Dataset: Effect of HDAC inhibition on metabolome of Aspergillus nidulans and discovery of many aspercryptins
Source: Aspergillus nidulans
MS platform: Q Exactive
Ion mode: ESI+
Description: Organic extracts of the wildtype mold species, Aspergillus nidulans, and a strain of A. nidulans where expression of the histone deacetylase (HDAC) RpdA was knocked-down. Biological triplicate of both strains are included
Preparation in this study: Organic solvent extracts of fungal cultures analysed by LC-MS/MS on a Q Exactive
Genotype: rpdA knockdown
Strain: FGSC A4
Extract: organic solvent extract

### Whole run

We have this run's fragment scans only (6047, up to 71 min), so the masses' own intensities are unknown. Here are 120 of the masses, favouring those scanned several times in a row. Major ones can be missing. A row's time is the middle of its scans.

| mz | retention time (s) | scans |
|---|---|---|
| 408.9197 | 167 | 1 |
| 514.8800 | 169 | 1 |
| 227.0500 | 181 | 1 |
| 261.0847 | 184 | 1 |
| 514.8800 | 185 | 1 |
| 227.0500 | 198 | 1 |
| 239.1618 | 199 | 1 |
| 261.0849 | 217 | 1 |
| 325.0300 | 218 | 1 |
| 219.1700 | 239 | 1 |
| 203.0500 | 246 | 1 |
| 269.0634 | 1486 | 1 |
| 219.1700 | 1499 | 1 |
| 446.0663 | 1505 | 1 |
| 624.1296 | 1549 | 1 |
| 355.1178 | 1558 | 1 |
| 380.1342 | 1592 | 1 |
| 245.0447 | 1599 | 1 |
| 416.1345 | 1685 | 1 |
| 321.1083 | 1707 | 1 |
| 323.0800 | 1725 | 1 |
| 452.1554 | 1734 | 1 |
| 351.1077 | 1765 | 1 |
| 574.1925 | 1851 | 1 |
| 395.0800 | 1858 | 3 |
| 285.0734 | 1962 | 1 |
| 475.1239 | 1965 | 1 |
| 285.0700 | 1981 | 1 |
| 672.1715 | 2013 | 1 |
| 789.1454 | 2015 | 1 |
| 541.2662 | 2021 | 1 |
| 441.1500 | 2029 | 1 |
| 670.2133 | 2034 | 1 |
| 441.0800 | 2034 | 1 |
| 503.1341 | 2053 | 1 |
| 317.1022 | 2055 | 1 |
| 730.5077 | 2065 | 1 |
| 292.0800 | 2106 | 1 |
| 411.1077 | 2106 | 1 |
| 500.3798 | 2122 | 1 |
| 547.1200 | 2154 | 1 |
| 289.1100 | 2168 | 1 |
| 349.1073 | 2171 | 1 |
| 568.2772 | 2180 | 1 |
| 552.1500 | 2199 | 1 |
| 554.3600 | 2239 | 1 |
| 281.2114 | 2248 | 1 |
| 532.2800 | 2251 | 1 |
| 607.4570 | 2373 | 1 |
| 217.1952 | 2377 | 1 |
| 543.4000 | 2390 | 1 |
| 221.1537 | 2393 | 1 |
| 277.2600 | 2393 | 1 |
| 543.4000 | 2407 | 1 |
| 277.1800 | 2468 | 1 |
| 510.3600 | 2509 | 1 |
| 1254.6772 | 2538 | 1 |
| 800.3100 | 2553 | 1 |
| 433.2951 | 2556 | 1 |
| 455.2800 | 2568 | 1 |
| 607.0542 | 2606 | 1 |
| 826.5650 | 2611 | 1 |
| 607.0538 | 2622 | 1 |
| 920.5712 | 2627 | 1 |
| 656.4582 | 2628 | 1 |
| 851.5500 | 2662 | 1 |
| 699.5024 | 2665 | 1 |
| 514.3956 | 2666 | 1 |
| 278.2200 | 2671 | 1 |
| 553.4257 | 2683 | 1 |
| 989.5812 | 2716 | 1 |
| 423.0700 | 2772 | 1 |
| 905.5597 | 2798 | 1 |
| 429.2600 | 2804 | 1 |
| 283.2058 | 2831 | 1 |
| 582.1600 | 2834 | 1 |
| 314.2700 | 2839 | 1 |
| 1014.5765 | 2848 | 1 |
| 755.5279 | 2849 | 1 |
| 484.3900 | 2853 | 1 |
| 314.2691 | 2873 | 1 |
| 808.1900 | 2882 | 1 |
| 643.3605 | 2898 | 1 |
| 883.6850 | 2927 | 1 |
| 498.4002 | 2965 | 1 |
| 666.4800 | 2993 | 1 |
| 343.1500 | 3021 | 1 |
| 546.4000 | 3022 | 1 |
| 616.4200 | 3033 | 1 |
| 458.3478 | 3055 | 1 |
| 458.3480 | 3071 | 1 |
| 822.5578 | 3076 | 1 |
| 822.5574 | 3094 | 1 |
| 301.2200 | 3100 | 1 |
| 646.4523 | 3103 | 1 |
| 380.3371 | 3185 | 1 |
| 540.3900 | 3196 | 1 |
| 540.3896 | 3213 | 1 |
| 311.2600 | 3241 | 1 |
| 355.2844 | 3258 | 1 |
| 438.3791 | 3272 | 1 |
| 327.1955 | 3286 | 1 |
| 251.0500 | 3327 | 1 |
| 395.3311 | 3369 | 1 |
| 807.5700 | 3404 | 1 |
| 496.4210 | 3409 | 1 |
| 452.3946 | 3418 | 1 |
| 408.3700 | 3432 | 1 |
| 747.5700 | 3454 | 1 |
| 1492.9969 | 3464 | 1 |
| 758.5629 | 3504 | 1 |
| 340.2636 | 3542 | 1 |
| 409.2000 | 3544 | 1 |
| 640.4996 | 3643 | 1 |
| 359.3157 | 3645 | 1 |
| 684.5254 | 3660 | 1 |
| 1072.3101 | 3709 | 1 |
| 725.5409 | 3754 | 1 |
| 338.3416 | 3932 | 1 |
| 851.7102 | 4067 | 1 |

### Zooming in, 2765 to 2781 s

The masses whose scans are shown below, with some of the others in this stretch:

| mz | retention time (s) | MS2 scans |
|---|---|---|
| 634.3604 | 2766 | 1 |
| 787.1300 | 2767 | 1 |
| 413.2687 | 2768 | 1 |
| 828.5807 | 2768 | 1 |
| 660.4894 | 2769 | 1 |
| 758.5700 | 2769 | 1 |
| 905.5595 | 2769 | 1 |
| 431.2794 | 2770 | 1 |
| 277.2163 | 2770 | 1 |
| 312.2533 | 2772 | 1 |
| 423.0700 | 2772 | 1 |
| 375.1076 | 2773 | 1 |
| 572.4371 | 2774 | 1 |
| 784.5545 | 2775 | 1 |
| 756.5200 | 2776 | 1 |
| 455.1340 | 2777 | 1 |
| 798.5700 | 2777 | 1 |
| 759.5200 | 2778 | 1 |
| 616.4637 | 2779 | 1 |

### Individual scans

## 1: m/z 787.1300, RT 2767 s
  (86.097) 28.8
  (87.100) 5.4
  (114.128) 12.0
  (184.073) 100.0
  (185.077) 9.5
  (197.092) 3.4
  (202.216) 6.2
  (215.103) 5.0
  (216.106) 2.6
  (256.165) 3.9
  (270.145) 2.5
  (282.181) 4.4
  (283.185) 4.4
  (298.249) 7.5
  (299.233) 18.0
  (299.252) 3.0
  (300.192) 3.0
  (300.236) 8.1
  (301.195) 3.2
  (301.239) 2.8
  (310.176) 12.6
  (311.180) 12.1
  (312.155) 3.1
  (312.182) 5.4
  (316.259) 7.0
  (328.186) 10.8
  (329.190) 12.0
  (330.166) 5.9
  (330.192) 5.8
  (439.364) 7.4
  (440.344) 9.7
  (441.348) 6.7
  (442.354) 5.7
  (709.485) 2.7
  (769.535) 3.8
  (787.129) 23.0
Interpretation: By mass alone: 114.128 C7H16N+, 86.097 C5H12N+.

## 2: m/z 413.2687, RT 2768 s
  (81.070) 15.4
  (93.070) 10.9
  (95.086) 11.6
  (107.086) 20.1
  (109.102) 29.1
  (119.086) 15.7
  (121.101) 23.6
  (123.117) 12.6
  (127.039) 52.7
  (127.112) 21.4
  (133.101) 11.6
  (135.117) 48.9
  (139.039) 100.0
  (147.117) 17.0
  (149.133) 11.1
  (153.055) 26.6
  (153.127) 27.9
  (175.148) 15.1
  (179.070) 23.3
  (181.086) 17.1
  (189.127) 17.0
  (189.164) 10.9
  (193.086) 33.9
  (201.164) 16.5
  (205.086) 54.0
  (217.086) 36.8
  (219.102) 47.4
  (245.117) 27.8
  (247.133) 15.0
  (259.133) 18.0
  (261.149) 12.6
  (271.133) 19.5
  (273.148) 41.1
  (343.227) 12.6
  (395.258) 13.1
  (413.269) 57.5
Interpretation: Composition C26H37O4+; not identified further.
Annotated peaks: 81.070 C6H9+ | 93.070 C7H9+ | 95.086 C7H11+ | 107.086 C8H11+ | 109.102 C8H13+ | 119.086 C9H11+ | 121.101 C9H13+ | 123.117 C9H15+ | 127.039 C6H7O3+ | 127.112 C8H15O+ | 133.101 C10H13+ | 135.117 C10H15+ | 139.039 C7H7O3+ | 147.117 C11H15+ | 149.133 C11H17+ | 153.055 C8H9O3+ | 153.127 C10H17O+ | 175.148 C13H19+ | 179.070 C10H11O3+ | 181.086 C10H13O3+ | 189.127 C13H17O+ | 189.164 C14H21+ | 193.086 C11H13O3+ | 201.164 C15H21+ | 205.086 C12H13O3+ | 217.086 C13H13O3+ (loss of C13H24O) | 219.102 C13H15O3+ (loss of C13H22O) | 245.117 C15H17O3+ (loss of C11H20O) | 247.133 C15H19O3+ (loss of C11H18O) | 259.133 C16H19O3+ (loss of C10H18O) | 261.149 C16H21O3+ (loss of C10H16O) | 271.133 C17H19O3+ (loss of C9H18O) | 413.269 precursor

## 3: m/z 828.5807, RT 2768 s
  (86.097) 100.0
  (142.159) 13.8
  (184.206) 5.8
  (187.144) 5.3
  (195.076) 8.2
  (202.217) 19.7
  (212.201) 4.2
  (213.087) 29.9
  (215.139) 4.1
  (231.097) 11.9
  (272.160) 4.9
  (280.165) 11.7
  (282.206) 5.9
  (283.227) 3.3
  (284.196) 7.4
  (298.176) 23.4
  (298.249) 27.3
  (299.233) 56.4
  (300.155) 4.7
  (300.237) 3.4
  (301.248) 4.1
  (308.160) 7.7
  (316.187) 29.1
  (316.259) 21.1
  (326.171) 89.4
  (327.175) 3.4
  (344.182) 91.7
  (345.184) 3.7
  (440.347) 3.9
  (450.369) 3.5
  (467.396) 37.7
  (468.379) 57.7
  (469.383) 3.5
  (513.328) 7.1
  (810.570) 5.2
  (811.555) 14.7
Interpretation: Precursor loses NH3 to 811.555. By mass alone: 142.159 C9H20N+, 86.097 C5H12N+. Possible markers: 86.097 (leucine or isoleucine immonium).

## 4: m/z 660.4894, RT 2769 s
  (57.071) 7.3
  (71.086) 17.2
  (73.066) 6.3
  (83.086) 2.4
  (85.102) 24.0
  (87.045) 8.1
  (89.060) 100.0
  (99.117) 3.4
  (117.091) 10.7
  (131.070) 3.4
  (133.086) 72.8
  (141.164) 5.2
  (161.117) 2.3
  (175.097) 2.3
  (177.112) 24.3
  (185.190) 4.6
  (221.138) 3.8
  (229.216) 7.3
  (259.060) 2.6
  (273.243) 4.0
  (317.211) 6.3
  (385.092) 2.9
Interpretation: [M+NH4]+ of C32H66O12; a weak lead is CCCCCCCCCCOCCOCCOCCOCCOCCOCCOCCOCCOCCOCCOCCO or something close to it.
Annotated peaks: 57.071 C4H9+ | 71.086 C5H11+ | 73.066 C4H9O+ | 85.102 C6H13+ | 87.045 C4H7O2+ | 89.060 C4H9O2+ | 117.091 C6H13O2+ | 133.086 C6H13O3+ | 141.164 C10H21+ | 177.112 C8H17O4+ | 185.190 C12H25O+ | 229.216 C14H29O2+

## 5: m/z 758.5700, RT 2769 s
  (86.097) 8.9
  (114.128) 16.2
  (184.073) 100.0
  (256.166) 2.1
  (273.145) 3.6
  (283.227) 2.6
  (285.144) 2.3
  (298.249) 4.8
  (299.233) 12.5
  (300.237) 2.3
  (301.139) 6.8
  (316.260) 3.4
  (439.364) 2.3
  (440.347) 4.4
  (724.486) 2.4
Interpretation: Lipid: PC 34:2 (C42H80NO8P, [M+H]+). Only the total of carbons and double bonds is known.
Annotated peaks: 86.097 C5H12N+ | 114.128 C7H16N+ | 184.073 C5H15NO4P+

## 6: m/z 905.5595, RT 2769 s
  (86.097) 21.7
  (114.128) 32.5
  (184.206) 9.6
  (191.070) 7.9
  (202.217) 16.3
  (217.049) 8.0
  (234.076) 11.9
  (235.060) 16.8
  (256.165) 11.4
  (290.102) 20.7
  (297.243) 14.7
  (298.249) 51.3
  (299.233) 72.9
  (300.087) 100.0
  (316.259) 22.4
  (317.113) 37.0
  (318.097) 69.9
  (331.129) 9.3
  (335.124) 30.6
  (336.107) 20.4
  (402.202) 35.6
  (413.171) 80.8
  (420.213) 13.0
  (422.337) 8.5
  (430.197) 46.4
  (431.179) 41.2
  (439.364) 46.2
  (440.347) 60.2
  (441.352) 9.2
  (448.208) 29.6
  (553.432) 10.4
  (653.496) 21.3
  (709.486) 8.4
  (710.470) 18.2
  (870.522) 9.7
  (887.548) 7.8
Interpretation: By mass alone: 114.128 C7H16N+, 86.097 C5H12N+. Possible markers: 86.097 (leucine or isoleucine immonium).

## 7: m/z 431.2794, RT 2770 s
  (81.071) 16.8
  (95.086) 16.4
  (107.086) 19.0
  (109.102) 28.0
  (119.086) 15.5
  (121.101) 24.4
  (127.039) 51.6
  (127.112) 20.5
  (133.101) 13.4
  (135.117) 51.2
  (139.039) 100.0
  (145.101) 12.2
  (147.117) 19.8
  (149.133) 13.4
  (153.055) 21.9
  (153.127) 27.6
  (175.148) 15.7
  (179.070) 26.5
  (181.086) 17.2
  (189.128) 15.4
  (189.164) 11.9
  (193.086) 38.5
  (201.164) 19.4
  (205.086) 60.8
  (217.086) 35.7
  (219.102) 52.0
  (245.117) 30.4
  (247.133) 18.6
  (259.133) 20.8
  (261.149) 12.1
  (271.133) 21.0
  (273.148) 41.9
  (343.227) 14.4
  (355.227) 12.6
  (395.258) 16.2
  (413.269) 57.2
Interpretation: Composition C26H39O5+; not identified further.
Annotated peaks: 81.071 C6H9+ | 95.086 C7H11+ | 107.086 C8H11+ | 109.102 C8H13+ | 119.086 C9H11+ | 121.101 C9H13+ | 127.039 C6H7O3+ | 127.112 C8H15O+ | 133.101 C10H13+ | 135.117 C10H15+ | 139.039 C7H7O3+ | 145.101 C11H13+ | 147.117 C11H15+ | 149.133 C11H17+ | 153.055 C8H9O3+ | 153.127 C10H17O+ | 175.148 C13H19+ | 179.070 C10H11O3+ | 181.086 C10H13O3+ | 189.128 C13H17O+ | 189.164 C14H21+ | 193.086 C11H13O3+ | 201.164 C15H21+ | 205.086 C12H13O3+ | 217.086 C13H13O3+ | 219.102 C13H15O3+ | 245.117 C15H17O3+ (loss of C11H22O2) | 247.133 C15H19O3+ (loss of C11H20O2) | 259.133 C16H19O3+ (loss of C10H20O2) | 261.149 C16H21O3+ (loss of C10H18O2) | 271.133 C17H19O3+ (loss of C9H20O2) | 273.148 C17H21O3+ (loss of C9H18O2) | 343.227 C22H31O3+ (loss of C4H8O2) | 355.227 C23H31O3+ (loss of C3H8O2) | 395.258 C26H35O3+ (loss of 2 H2O) | 413.269 C26H37O4+ (loss of H2O)

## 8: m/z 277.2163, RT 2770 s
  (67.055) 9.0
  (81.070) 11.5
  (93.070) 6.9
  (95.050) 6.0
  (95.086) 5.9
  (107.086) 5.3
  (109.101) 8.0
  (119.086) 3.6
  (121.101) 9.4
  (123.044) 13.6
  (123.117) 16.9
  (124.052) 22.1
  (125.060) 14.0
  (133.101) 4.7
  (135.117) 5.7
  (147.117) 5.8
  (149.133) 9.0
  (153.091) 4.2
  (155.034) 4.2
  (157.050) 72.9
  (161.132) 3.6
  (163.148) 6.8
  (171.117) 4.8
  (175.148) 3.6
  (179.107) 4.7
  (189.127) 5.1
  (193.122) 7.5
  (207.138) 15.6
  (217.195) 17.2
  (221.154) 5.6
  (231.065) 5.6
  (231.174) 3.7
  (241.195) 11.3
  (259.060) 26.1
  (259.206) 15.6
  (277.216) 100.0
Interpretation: Composition C18H29O2+; not identified further. Possibly formed in the source.
Annotated peaks: 67.055 C5H7+ | 81.070 C6H9+ (loss of C12H20O2) | 93.070 C7H9+ (loss of C11H20O2) | 95.050 C6H7O+ (loss of C12H22O) | 95.086 C7H11+ (loss of C11H18O2) | 107.086 C8H11+ (loss of C10H18O2) | 109.101 C8H13+ (loss of C10H16O2) | 119.086 C9H11+ (loss of C9H18O2) | 121.101 C9H13+ (loss of C9H16O2) | 123.044 C7H7O2+ (loss of C11H22) | 123.117 C9H15+ (loss of C9H14O2) | 124.052 C7H8O2+• | 125.060 C7H9O2+ (loss of C11H20) | 133.101 C10H13+ (loss of C8H16O2) | 135.117 C10H15+ (loss of C8H14O2) | 147.117 C11H15+ (loss of C7H14O2) | 149.133 C11H17+ (loss of C7H12O2) | 153.091 C9H13O2+ (loss of C9H16) | 161.132 C12H17+ (loss of C6H12O2) | 163.148 C12H19+ (loss of C6H10O2) | 175.148 C13H19+ (loss of C5H10O2) | 179.107 C11H15O2+ (loss of C7H14) | 189.127 C13H17O+ (loss of C5H12O) | 193.122 C12H17O2+ (loss of C6H12) | 207.138 C13H19O2+ (loss of C5H10) | 217.195 C16H25+ (loss of C2H4O2) | 221.154 C14H21O2+ (loss of C4H8) | 231.174 C16H23O+ (loss of C2H6O) | 241.195 C18H25+ (loss of 2 H2O) | 259.206 C18H27O+ (loss of H2O) | 277.216 precursor

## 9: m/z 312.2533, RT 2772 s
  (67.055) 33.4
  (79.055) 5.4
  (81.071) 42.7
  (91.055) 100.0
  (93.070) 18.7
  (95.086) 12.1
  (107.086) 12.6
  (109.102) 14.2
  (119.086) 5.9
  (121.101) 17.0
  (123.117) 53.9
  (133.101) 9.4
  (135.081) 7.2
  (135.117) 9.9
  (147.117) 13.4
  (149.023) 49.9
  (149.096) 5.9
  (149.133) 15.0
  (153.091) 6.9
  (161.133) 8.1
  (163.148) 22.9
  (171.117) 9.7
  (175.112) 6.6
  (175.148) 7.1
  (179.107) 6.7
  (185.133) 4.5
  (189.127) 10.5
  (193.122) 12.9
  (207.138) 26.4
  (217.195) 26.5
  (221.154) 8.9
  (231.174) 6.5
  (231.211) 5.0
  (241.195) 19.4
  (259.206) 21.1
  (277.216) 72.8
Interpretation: Composition C18H34NO3+; not identified further.
Annotated peaks: 67.055 C5H7+ | 79.055 C6H7+ | 81.071 C6H9+ | 91.055 C7H7+ | 93.070 C7H9+ | 95.086 C7H11+ | 107.086 C8H11+ | 109.102 C8H13+ | 119.086 C9H11+ | 121.101 C9H13+ (loss of C9H21NO3) | 123.117 C9H15+ (loss of C9H19NO3) | 133.101 C10H13+ | 135.081 C9H11O+ | 135.117 C10H15+ (loss of C8H19NO3) | 147.117 C11H15+ | 149.096 C10H13O+ | 149.133 C11H17+ (loss of C7H17NO3) | 153.091 C9H13O2+ (loss of C9H21NO) | 161.133 C12H17+ | 163.148 C12H19+ (loss of C6H15NO3) | 171.117 C13H15+ | 217.195 C16H25+ | 231.174 C16H23O+ | 231.211 C17H27+ | 241.195 C18H25+ | 259.206 C18H27O+ (loss of 2 H2O + NH3) | 277.216 C18H29O2+ (loss of H2O + NH3)

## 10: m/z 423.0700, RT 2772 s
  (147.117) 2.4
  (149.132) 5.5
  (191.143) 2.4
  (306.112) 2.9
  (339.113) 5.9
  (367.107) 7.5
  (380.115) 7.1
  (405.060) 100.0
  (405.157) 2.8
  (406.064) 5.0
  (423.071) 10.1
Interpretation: Precursor loses H2O to 405.060. By mass alone: 149.132 C11H17+. Candidate ion formulas, none certain: C22H20BrN2O2+, score 0.26; C14H19N2O11S+, score 0.11.

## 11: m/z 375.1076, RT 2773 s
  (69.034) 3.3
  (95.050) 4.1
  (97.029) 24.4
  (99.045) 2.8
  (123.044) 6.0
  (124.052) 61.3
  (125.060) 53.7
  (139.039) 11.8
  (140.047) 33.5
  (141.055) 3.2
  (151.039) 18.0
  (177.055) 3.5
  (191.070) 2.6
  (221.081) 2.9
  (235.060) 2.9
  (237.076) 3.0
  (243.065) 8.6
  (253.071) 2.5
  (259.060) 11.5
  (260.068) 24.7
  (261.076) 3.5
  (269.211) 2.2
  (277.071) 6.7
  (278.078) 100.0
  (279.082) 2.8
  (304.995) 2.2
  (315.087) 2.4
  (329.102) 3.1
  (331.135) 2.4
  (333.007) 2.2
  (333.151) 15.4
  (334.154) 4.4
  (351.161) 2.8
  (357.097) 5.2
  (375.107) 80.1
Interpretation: Likely formula C19H18O8 ([M+H]+, ion C19H19O8+). Likely class: Benzene and substituted derivatives.
Annotated peaks: 95.050 C6H7O+ | 97.029 C5H5O2+ | 123.044 C7H7O2+ | 124.052 C7H8O2+• | 125.060 C7H9O2+ | 139.039 C7H7O3+ | 140.047 C7H8O3+• | 151.039 C8H7O3+ | 243.065 C14H11O4+ (loss of C5H8O4) | 259.060 C14H11O5+ (loss of C5H8O3) | 260.068 C14H12O5+• | 277.071 C14H13O6+ (loss of C5H6O2) | 278.078 C14H14O6+• | 375.107 precursor

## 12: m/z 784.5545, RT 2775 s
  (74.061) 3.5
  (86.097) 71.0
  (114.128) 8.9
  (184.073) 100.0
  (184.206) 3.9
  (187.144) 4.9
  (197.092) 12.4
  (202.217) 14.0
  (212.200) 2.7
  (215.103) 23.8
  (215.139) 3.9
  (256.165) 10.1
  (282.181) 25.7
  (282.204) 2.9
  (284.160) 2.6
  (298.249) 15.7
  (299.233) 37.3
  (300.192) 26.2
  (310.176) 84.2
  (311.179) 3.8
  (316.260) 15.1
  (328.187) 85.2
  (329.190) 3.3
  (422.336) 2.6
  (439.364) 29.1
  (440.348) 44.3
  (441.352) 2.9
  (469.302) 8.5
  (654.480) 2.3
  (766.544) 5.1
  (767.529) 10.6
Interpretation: Precursor loses NH3 to 767.529. By mass alone: 114.128 C7H16N+, 86.097 C5H12N+.

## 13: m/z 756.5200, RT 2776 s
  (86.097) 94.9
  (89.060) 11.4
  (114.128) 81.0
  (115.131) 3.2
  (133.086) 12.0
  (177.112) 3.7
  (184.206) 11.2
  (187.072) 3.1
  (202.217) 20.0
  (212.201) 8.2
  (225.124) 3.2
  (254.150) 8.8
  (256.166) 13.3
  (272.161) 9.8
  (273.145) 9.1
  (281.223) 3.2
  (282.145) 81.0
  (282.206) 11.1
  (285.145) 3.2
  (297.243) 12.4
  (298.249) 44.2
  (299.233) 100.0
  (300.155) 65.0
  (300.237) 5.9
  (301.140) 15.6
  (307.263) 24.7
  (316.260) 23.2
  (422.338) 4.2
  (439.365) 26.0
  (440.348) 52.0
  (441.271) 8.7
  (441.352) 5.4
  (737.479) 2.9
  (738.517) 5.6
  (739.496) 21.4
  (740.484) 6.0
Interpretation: Precursor loses NH3 to 739.496. By mass alone: 133.086 C6H13O3+, 114.128 C7H16N+, 89.060 C4H9O2+, 86.097 C5H12N+. Possible markers: 86.097 (leucine or isoleucine immonium).

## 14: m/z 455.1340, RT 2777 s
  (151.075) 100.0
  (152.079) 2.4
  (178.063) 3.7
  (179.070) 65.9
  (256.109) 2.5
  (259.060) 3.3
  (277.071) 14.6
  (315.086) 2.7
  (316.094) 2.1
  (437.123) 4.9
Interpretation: Composition C24H23O9+; not identified further.
Annotated peaks: 151.075 C9H11O2+ | 179.070 C10H11O3+ | 277.071 C14H13O6+ (loss of C10H10O3) | 437.123 C24H21O8+ (loss of H2O)

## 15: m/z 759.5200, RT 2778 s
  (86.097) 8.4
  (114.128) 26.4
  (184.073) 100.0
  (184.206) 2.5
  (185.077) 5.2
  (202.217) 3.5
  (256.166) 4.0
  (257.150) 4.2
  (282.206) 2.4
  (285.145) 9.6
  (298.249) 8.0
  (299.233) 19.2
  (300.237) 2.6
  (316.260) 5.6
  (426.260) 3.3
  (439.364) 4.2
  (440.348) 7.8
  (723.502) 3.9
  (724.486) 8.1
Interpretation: By mass alone: 114.128 C7H16N+, 86.097 C5H12N+.

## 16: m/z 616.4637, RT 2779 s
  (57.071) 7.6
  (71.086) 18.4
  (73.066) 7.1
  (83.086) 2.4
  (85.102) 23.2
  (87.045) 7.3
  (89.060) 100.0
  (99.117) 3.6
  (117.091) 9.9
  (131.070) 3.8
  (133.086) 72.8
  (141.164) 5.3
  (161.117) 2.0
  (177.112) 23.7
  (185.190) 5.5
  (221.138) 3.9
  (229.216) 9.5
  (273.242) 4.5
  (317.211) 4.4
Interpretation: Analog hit: Polidocanol | CCCCCCCCCCCCOCCOCCOCCOCCOCCOCCOCCOCCOCCO | [M+NH4]+ | delta +15.9949 | +O. That gives C30H62O11 ([M+NH4]+). Probably an extra oxygen (hydroxylated or oxidized form); the site is not known. The link is tentative.
Annotated peaks: 57.071 C4H9+ | 71.086 C5H11+ | 73.066 C4H9O+ | 83.086 C6H11+ | 85.102 C6H13+ | 87.045 C4H7O2+ | 89.060 C4H9O2+ | 99.117 C7H15+ | 117.091 C6H13O2+ | 131.070 C6H11O3+ | 133.086 C6H13O3+ | 161.117 C8H17O3+ | 177.112 C8H17O4+ | 185.190 C12H25O+ | 221.138 C10H21O5+ | 229.216 C14H29O2+

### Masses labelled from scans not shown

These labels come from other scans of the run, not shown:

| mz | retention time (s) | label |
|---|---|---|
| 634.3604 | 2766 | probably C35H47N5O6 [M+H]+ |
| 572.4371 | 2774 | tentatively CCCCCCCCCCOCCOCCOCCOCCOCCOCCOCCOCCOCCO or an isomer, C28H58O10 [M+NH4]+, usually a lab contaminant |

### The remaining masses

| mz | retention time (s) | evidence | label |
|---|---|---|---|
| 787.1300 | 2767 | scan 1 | unassigned |
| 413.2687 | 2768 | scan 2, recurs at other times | C26H37O4+ (perhaps background, or a peak's tail) |
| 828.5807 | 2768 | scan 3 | unassigned |
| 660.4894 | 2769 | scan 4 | tentatively CCCCCCCCCCOCCOCCOCCOCCOCCOCCOCCOCCOCCOCCOCCO or an isomer, C32H66O12 [M+NH4]+, usually a lab contaminant |
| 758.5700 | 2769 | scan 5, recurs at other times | PC 34:2, C42H80NO8P [M+H]+ (perhaps background, or a peak's tail) |
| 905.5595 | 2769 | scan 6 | unassigned |
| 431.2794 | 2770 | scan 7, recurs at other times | C26H39O5+ (perhaps background, or a peak's tail) |
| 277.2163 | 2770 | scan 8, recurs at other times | C18H29O2+ (perhaps background, or a peak's tail) |
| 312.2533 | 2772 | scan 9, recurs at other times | C18H34NO3+ (perhaps background, or a peak's tail) |
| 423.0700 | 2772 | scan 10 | unassigned |
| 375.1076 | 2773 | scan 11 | probably C19H18O8 [M+H]+ |
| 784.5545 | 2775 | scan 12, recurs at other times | unassigned (perhaps background, or a peak's tail) |
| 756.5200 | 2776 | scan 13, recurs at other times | unassigned (perhaps background, or a peak's tail) |
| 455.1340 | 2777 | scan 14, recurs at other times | C24H23O9+ (perhaps background, or a peak's tail) |
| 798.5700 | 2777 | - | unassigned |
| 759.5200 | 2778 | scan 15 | unassigned |
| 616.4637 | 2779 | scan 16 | probably C30H62O11 [M+NH4]+, in a PEG-type series, so probably a contaminant |